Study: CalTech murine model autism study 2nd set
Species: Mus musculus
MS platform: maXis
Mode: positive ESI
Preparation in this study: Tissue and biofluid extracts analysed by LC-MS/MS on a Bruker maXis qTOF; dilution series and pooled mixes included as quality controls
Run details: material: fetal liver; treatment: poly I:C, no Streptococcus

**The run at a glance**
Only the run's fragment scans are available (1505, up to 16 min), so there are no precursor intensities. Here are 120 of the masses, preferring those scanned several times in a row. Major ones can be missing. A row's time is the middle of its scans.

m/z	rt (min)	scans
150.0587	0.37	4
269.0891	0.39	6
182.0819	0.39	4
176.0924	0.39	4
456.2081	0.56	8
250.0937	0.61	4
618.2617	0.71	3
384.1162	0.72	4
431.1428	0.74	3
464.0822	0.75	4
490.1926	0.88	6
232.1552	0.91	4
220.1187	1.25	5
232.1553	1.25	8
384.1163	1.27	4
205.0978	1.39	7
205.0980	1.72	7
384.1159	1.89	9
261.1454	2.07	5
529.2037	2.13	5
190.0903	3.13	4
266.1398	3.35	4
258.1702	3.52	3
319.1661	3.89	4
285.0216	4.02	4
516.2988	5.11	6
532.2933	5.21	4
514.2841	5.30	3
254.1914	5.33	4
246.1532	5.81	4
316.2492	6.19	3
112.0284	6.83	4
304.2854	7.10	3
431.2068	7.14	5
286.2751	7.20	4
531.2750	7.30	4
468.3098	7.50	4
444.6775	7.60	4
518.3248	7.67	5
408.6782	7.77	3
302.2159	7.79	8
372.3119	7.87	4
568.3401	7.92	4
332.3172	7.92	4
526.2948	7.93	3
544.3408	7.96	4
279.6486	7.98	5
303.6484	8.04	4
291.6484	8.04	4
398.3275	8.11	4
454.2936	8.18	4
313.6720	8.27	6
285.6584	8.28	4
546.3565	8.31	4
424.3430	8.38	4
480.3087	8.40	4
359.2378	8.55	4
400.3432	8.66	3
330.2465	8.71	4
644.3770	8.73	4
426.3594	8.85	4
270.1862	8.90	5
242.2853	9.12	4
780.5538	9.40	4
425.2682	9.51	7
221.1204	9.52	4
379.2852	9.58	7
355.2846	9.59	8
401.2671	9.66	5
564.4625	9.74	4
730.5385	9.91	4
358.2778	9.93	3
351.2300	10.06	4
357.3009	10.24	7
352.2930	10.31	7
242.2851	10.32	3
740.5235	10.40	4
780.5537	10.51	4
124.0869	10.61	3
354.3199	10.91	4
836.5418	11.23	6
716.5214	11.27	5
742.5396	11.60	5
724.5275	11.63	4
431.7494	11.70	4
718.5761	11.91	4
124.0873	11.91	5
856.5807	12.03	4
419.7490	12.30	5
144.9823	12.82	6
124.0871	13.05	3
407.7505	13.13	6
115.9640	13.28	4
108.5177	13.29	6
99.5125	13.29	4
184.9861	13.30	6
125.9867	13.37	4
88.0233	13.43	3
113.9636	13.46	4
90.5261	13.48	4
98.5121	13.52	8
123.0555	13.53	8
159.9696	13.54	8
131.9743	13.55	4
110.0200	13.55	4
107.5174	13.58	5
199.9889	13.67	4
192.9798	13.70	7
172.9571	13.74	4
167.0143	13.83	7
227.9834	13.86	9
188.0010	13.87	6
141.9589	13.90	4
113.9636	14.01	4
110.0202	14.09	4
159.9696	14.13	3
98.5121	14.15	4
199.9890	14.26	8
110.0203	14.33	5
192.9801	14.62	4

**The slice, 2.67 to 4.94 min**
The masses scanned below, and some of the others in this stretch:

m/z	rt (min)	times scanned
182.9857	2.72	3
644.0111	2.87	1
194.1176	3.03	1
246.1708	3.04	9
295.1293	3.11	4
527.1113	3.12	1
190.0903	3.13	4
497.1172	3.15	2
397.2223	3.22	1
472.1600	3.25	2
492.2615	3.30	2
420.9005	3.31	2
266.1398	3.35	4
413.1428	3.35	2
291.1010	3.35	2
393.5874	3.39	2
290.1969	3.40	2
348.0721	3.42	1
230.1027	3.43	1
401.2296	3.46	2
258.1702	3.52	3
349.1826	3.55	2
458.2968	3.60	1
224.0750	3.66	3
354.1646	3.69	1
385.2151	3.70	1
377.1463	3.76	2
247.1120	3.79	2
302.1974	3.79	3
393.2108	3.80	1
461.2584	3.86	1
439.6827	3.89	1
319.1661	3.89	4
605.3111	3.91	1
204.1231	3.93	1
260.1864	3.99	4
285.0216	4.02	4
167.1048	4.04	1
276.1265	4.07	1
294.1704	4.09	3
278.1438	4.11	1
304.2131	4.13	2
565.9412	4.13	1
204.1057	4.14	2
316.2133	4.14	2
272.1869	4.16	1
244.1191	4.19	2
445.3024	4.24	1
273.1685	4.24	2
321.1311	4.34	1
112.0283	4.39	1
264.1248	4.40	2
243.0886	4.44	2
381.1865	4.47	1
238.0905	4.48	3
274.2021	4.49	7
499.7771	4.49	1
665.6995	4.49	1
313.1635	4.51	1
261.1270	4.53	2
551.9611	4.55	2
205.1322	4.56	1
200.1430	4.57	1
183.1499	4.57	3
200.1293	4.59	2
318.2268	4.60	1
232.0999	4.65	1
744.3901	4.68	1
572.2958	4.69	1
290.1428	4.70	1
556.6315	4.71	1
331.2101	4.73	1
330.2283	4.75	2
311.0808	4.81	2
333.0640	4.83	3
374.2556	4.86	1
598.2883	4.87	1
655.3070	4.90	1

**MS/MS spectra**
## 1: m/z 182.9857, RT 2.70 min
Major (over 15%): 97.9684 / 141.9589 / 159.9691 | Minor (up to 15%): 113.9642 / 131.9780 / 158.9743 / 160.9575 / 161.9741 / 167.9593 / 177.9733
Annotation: Reads as inorganic or metal-containing ion. Estimated probability 0.80.

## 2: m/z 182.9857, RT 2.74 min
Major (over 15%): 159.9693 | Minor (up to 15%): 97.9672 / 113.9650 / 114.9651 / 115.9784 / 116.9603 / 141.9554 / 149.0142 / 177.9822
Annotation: Reads as inorganic or metal-containing ion. Estimated probability 0.80.

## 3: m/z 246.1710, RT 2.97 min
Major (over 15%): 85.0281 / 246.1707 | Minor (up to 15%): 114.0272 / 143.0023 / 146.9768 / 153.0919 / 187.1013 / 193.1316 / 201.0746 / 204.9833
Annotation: Ion formula probably C12H24NO4+.

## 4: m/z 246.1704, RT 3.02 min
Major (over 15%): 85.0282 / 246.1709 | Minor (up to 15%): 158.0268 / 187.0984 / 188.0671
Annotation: The ion is C12H24NO4+. A better scan would help confirm this. Estimated probability 0.96.
Peaks:
  246.1709 = precursor
  85.0282 = C4H5O2+

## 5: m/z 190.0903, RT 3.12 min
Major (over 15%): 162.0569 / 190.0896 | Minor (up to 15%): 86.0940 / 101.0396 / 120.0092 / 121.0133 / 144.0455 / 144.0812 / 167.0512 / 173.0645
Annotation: The ion is C8H16NO2S+. A better scan would help confirm this.

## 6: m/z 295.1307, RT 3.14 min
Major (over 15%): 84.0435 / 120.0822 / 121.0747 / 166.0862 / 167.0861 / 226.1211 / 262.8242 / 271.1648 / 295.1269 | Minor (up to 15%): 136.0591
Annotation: Tentatively Glutamylphenylalanine, NC(CCC(=O)NC(Cc1ccccc1)C(=O)O)C(=O)O (C14H18N2O5, [M+H]+).

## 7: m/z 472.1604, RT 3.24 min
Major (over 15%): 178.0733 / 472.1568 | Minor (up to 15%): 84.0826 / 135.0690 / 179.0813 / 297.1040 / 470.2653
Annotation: Ion formula probably C20H22N7O7+. A better scan would help confirm this. Estimated probability 0.72.
Peaks:
  472.1568 = precursor
  179.0813 = C9H11N2O2+
  178.0733 = C7H8N5O+
Candidates for C20H21N7O7 [M+H]+, with the chance of each:
  10-Formyldihydrofolate, Nc1nc2c(c(=O)[nH]1)N=C(CN(C=O)c1ccc(C(=O)NC(CCC(=O)O)C(=O)O)cc1)CN2 (0.29)
  other (0.71)

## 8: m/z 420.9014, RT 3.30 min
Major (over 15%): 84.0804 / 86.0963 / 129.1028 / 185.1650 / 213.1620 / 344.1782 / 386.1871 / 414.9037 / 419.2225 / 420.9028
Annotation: Small ions: 129.1028 C6H13N2O+, 86.0963 C5H12N+, 84.0804 C5H10N+. Possible markers: 86.0963 (leucine or isoleucine immonium), 84.0804 (lysine or pipecolate immonium). No confident formula. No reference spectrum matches.

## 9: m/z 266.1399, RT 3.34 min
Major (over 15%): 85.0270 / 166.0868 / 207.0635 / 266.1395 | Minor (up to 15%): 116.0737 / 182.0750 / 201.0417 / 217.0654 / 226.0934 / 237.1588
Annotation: Ion formula probably C14H20NO4+.

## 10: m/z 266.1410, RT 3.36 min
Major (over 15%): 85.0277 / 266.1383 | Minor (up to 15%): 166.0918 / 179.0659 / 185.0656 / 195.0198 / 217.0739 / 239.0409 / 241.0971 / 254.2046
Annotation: Ion formula probably C14H20NO4+. A better scan would help confirm this.

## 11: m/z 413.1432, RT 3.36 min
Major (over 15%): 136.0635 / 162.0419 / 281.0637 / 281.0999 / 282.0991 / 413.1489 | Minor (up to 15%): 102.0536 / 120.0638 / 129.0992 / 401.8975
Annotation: [M+H]+ of C15H20N6O8; probably N6-Threonylcarbamoyladenosine, CC(O)C(NC(=O)Nc1ncnc2c1ncn2C1OC(CO)C(O)C1O)C(=O)O or a near isomer. Estimated probability 0.74. Class: Purine nucleosides.
Peaks:
  281.0999 = C10H13N6O4+
  162.0419 = C6H4N5O+
  136.0635 = C7H8N2O+•
Candidates for C15H20N6O8 [M+H]+, with the chance of each:
  N6-Threonylcarbamoyladenosine, CC(O)C(NC(=O)Nc1ncnc2c1ncn2C1OC(CO)C(O)C1O)C(=O)O (0.45)
  CC(O)C(NC(=O)Nc1ncnc2c1ncn2C1(CO)OCC(O)C1O)C(=O)O (0.09)
  CC(O)C(NC(=O)Nc1ncnc2c1ncn2C1(O)COC(CO)C1O)C(=O)O (0.06)
  other (0.40)

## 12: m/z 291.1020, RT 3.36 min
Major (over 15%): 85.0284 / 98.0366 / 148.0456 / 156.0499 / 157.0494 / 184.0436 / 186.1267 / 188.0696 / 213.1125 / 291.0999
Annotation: Small ions: 85.0284 C4H5O2+. No confident formula. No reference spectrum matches.

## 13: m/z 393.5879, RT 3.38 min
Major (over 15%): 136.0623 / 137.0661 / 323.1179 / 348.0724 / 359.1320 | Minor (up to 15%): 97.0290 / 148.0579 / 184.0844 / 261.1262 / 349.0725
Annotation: Small ions: 97.0290 C5H5O2+. No confident formula. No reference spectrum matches.

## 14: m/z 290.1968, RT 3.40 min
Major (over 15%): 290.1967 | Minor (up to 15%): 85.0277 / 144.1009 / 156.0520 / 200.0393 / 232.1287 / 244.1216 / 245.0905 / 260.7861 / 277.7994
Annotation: Lipid: CAR 7:0;O (C14H27NO5, [M+H]+).
Peaks:
  290.1967 = precursor
  144.1009 = C7H14NO2+
  85.0277 = C4H5O2+

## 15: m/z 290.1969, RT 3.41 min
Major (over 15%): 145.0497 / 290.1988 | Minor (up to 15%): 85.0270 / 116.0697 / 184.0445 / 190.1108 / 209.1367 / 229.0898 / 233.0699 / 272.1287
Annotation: Small ions: 116.0697 C5H10NO2+. No confident formula. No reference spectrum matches.

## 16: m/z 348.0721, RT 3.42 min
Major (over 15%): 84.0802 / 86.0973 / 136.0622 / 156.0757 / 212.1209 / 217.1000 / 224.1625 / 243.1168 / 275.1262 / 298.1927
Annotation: Ion formula probably C10H15N5O7P+. A better scan would help confirm this.

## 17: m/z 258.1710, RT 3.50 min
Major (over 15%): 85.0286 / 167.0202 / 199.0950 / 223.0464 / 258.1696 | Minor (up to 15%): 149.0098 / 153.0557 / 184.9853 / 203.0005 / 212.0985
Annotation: Small ions: 85.0286 C4H5O2+. No confident formula. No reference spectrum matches.

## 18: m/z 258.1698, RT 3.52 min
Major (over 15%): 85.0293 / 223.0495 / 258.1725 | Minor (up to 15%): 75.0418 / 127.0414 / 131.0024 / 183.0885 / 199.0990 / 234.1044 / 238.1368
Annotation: Small ions: 85.0293 C4H5O2+. No confident formula. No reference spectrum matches.

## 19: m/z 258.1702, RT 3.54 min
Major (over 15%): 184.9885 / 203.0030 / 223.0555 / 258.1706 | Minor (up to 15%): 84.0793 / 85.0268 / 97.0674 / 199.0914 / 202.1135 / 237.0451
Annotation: Ion formula probably C13H24NO4+. This spectrum alone may not be enough to confirm it.

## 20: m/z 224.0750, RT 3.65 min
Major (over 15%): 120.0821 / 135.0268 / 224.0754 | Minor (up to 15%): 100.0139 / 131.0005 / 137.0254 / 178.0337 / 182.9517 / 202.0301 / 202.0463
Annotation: The ion is C11H14NO2S+. A better scan would help confirm this.

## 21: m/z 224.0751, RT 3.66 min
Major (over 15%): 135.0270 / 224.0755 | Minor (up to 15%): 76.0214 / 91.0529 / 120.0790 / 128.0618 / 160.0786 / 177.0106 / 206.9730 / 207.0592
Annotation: The ion is C11H14NO2S+. A better scan would help confirm this.

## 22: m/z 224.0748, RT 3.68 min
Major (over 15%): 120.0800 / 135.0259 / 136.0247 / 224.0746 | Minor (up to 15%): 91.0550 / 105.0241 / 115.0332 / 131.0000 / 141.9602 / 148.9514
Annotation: The ion is C11H14NO2S+. A better scan would help confirm this.

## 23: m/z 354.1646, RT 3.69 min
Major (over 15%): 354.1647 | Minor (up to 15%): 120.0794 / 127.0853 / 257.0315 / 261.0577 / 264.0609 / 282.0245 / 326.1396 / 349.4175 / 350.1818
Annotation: No confident formula. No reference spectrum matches.

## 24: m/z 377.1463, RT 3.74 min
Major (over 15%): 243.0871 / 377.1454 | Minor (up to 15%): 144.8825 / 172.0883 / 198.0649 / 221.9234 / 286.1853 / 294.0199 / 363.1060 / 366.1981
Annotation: Tentatively Riboflavin, Cc1cc2nc3c(=O)[nH]c(=O)nc-3n(CC(O)C(O)C(O)CO)c2cc1C (C17H20N4O6, [M+H]+). Estimated probability 0.56. Class: Pteridines and derivatives.
Peaks:
  377.1454 = precursor
  198.0649 = C11H8N3O+
  172.0883 = C12H12O+•
Candidates for C17H20N4O6 [M+H]+, with the chance of each:
  Riboflavin, Cc1cc2nc3c(=O)[nH]c(=O)nc-3n(CC(O)C(O)C(O)CO)c2cc1C (0.56)
  Cc1ccc2c(nc3c(=O)[nH]c(=O)nc-3n2CC(O)C(O)C(O)CO)c1C (0.09)
  Cc1cc2nc3[nH]c(=O)n(CC(O)C(O)C(O)CO)c(=O)c3nc2cc1C (0.06)
  other (0.29)

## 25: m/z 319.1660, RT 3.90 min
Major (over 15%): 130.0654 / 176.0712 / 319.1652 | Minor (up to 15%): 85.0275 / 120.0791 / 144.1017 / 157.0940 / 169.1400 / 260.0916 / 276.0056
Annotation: Likely formula C17H22N2O4 ([M+H]+, ion C17H23N2O4+). Estimated probability 0.80.
Peaks:
  319.1652 = precursor
  260.0916 = C14H14NO4+ loss of C3H9N
  176.0712 = C10H10NO2+
  144.1017 = C7H14NO2+
  130.0654 = C9H8N+
  85.0275 = C4H5O2+
Candidates for C17H22N2O4 [M+H]+, with the chance of each:
  C[N+](C)(C)CC(CC(=O)[O-])OC(=O)Cc1c[nH]c2ccccc12 (0.39)
  C[N+](C)(C)CC(CC(=O)[O-])OC(=O)Cc1cc2ccccc2[nH]1 (in silico) (0.03)
  other (0.58)

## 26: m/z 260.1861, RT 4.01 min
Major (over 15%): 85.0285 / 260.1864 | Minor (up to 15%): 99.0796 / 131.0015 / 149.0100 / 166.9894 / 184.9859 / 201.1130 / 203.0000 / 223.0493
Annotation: The ion is C13H26NO4+. Estimated probability 0.98. Class: Fatty Acyls.
Peaks:
  260.1864 = precursor
  201.1130 = C10H17O4+ loss of C3H9N
  99.0796 = C6H11O+
  85.0285 = C4H5O2+

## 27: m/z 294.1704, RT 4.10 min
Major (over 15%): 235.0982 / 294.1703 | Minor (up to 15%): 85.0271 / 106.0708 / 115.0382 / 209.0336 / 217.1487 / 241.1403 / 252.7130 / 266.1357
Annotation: Ion formula probably C16H24NO4+.

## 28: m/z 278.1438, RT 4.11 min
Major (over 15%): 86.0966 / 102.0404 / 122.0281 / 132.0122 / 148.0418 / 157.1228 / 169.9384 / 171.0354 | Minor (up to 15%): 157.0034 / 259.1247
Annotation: Ion formula probably C12H24NO4S+. A better scan would help confirm this. Estimated probability 0.57.
Peaks:
  157.1228 = C9H17O2+
  148.0418 = C5H10NO2S+
  132.0122 = C4H6NO2S+
  122.0281 = C3H8NO2S+
  86.0966 = C5H12N+

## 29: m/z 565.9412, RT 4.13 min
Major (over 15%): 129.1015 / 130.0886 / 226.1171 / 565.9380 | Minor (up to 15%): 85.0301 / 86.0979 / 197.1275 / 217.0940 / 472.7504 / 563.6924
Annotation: No confident formula. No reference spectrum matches.

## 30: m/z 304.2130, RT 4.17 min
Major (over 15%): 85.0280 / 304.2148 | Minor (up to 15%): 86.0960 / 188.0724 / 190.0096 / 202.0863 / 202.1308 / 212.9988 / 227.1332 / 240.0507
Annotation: Lipid: CAR 8:0;O (C15H29NO5, [M+H]+).
Peaks:
  304.2148 = precursor
  86.0960 = C5H12N+
  85.0280 = C4H5O2+

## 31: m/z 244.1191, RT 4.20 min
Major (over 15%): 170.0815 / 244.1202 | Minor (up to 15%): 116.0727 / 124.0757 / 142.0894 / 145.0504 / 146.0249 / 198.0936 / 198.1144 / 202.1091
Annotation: Neutral losses: C2H2O to 202.1091, CH2O2 to 198.1144. No confident formula. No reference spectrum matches.

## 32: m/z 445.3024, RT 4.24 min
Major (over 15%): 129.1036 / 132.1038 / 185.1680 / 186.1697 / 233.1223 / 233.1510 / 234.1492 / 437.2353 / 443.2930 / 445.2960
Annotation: Ion formula probably C21H41N4O6+. A better scan would help confirm this.

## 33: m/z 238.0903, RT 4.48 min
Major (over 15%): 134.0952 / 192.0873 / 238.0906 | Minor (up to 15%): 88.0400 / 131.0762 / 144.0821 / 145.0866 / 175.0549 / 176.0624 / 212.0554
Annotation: Ion formula probably C12H16NO2S+. A better scan would help confirm this.

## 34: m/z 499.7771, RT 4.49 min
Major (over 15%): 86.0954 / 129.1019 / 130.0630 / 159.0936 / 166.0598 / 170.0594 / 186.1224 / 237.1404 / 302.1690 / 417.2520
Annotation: Small ions: 86.0954 C5H12N+. Possible markers: 86.0954 (leucine or isoleucine immonium). No confident formula. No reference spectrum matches.

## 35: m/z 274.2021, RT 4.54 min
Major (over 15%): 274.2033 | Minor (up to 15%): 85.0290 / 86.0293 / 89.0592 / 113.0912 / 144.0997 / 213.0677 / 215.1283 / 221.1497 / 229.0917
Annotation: The ion is C14H28NO4+. Estimated probability 0.95.
Peaks:
  274.2033 = precursor
  215.1283 = C11H19O4+ loss of C3H9N
  85.0290 = C4H5O2+

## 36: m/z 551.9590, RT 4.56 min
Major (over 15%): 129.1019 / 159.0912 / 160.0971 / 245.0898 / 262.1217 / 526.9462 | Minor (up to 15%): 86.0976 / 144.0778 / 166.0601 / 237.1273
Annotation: Small ions: 159.0912 C10H11N2+, 86.0976 C5H12N+. Possible markers: 159.0912 (tryptophan immonium). No confident formula. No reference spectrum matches.

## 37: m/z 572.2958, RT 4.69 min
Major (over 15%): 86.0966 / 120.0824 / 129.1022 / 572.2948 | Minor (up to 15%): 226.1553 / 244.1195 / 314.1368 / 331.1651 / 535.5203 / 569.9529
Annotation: Small ions: 86.0966 C5H12N+. Possible markers: 86.0966 (leucine or isoleucine immonium). No confident formula. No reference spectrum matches.

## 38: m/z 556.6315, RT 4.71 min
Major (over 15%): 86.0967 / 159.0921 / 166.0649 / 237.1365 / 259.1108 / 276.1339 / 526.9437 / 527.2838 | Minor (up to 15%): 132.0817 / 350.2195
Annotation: Small ions: 132.0817 C9H10N+, 86.0967 C5H12N+. Possible markers: 86.0967 (leucine or isoleucine immonium). No confident formula. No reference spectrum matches.

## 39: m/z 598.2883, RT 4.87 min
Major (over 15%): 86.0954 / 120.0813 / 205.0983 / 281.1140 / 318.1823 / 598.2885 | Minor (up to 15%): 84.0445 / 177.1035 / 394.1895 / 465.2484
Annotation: Small ions: 120.0813 C8H10N+, 86.0954 C5H12N+, 84.0445 C4H6NO+. Possible markers: 120.0813 (phenylalanine immonium), 86.0954 (leucine or isoleucine immonium), 84.0445 (glutamate or glutamine fragment). No confident formula. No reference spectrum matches.

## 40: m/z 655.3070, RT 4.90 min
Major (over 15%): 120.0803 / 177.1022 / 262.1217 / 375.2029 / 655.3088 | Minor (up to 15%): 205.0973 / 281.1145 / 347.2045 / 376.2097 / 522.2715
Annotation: [M+H]+ of C32H42N6O9; a weak lead is CC(C)CC(NC(=O)CNC(=O)C(Cc1ccccc1)NC(=O)CN)C(=O)NC(Cc1ccccc1)C(=O)NC(CC(=O)O)C(=O)O or something close to it. Estimated probability 0.51. Class: Polypeptides.
Peaks:
  655.3088 = precursor
  262.1217 = C18H16NO+
  205.0973 = C11H13N2O2+
  177.1022 = C10H13N2O+
  120.0803 = C8H10N+
Candidates for C32H42N6O9 [M+H]+, with the chance of each:
  CC(C)CC(NC(=O)CNC(=O)C(Cc1ccccc1)NC(=O)CN)C(=O)NC(Cc1ccccc1)C(=O)NC(CC(=O)O)C(=O)O (0.35)
  CCC(C)C(NC(=O)CNC(=O)C(Cc1ccccc1)NC(=O)CN)C(=O)NC(Cc1ccccc1)C(=O)NC(CC(=O)O)C(=O)O (in silico) (0.03)
  other (0.62)

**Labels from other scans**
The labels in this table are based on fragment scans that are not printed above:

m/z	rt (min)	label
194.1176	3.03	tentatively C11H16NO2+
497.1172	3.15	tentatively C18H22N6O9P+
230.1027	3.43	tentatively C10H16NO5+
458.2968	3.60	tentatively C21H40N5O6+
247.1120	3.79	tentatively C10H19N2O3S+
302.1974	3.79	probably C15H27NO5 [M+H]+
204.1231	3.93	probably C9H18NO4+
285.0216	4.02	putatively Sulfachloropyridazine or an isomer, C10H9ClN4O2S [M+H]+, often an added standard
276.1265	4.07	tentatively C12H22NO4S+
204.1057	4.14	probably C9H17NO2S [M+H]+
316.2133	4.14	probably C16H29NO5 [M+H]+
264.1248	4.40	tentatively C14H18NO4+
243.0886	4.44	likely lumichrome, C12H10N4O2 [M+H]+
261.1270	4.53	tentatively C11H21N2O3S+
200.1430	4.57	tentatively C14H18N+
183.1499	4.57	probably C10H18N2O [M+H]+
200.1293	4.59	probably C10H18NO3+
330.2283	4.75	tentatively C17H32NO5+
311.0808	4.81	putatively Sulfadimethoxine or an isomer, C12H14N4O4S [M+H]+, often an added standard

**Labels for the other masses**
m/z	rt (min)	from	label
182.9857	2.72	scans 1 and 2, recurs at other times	probably an inorganic or metal-containing ion (perhaps background, or a peak's tail)
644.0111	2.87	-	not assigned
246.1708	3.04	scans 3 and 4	tentatively C12H24NO4+
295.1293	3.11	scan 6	tentatively Glutamylphenylalanine, C14H18N2O5 [M+H]+
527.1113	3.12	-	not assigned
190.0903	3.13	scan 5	probably C8H16NO2S+
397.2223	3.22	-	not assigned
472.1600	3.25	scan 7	tentatively C20H22N7O7+
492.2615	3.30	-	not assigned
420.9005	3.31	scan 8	not assigned
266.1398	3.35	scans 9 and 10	tentatively C14H20NO4+
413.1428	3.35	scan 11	likely N6-Threonylcarbamoyladenosine or an isomer, C15H20N6O8 [M+H]+
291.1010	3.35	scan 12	not assigned
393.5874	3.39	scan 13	not assigned
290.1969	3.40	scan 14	CAR 7:0;O, C14H27NO5 [M+H]+
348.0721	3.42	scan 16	tentatively C10H15N5O7P+
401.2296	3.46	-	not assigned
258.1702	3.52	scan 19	tentatively C13H24NO4+
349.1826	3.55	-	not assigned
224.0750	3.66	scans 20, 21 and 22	probably C11H14NO2S+
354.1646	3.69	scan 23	not assigned
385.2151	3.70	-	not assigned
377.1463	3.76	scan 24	tentatively Riboflavin, C17H20N4O6 [M+H]+
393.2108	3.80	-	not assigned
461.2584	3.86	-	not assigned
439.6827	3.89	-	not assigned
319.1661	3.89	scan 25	probably C17H22N2O4 [M+H]+
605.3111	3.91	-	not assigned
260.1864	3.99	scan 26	C13H26NO4+
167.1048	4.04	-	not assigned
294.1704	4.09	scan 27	tentatively C16H24NO4+
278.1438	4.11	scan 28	tentatively C12H24NO4S+
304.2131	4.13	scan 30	CAR 8:0;O, C15H29NO5 [M+H]+
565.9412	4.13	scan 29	not assigned
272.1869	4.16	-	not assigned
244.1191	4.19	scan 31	not assigned
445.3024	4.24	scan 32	tentatively C21H41N4O6+
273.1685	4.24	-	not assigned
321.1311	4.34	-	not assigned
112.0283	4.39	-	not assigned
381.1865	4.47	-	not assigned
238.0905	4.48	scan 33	tentatively C12H16NO2S+
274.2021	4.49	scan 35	C14H28NO4+
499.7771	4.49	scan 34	not assigned
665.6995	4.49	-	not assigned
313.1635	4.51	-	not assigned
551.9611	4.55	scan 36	not assigned
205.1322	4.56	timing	probably [M+Na]+ of the molecule that gives 183.1499 (C10H18N2O)
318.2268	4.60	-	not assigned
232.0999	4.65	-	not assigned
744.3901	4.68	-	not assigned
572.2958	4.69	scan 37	not assigned
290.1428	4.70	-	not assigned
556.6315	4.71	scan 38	not assigned
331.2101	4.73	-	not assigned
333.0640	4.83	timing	probably [M+Na]+ of the molecule that gives 311.0808 (putatively Sulfadimethoxine or an isomer), often an added standard
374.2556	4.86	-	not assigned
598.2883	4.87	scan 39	not assigned
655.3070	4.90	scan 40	tentatively CC(C)CC(NC(=O)CNC(=O)C(Cc1ccccc1)NC(=O)CN)C(=O)NC(Cc1ccccc1)C(=O)NC(CC(=O)O)C(=O)O or an isomer, C32H42N6O9 [M+H]+

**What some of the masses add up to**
- At 4.57 min, 2 masses probably come from one molecule, C10H18N2O: 183.1499 [M+H]+ and 205.1322 [M+Na]+.
- At 4.81 min, 2 masses probably come from one molecule, putatively Sulfadimethoxine or an isomer (C12H14N4O4S), often an added standard: 311.0808 [M+H]+ and 333.0640 [M+Na]+.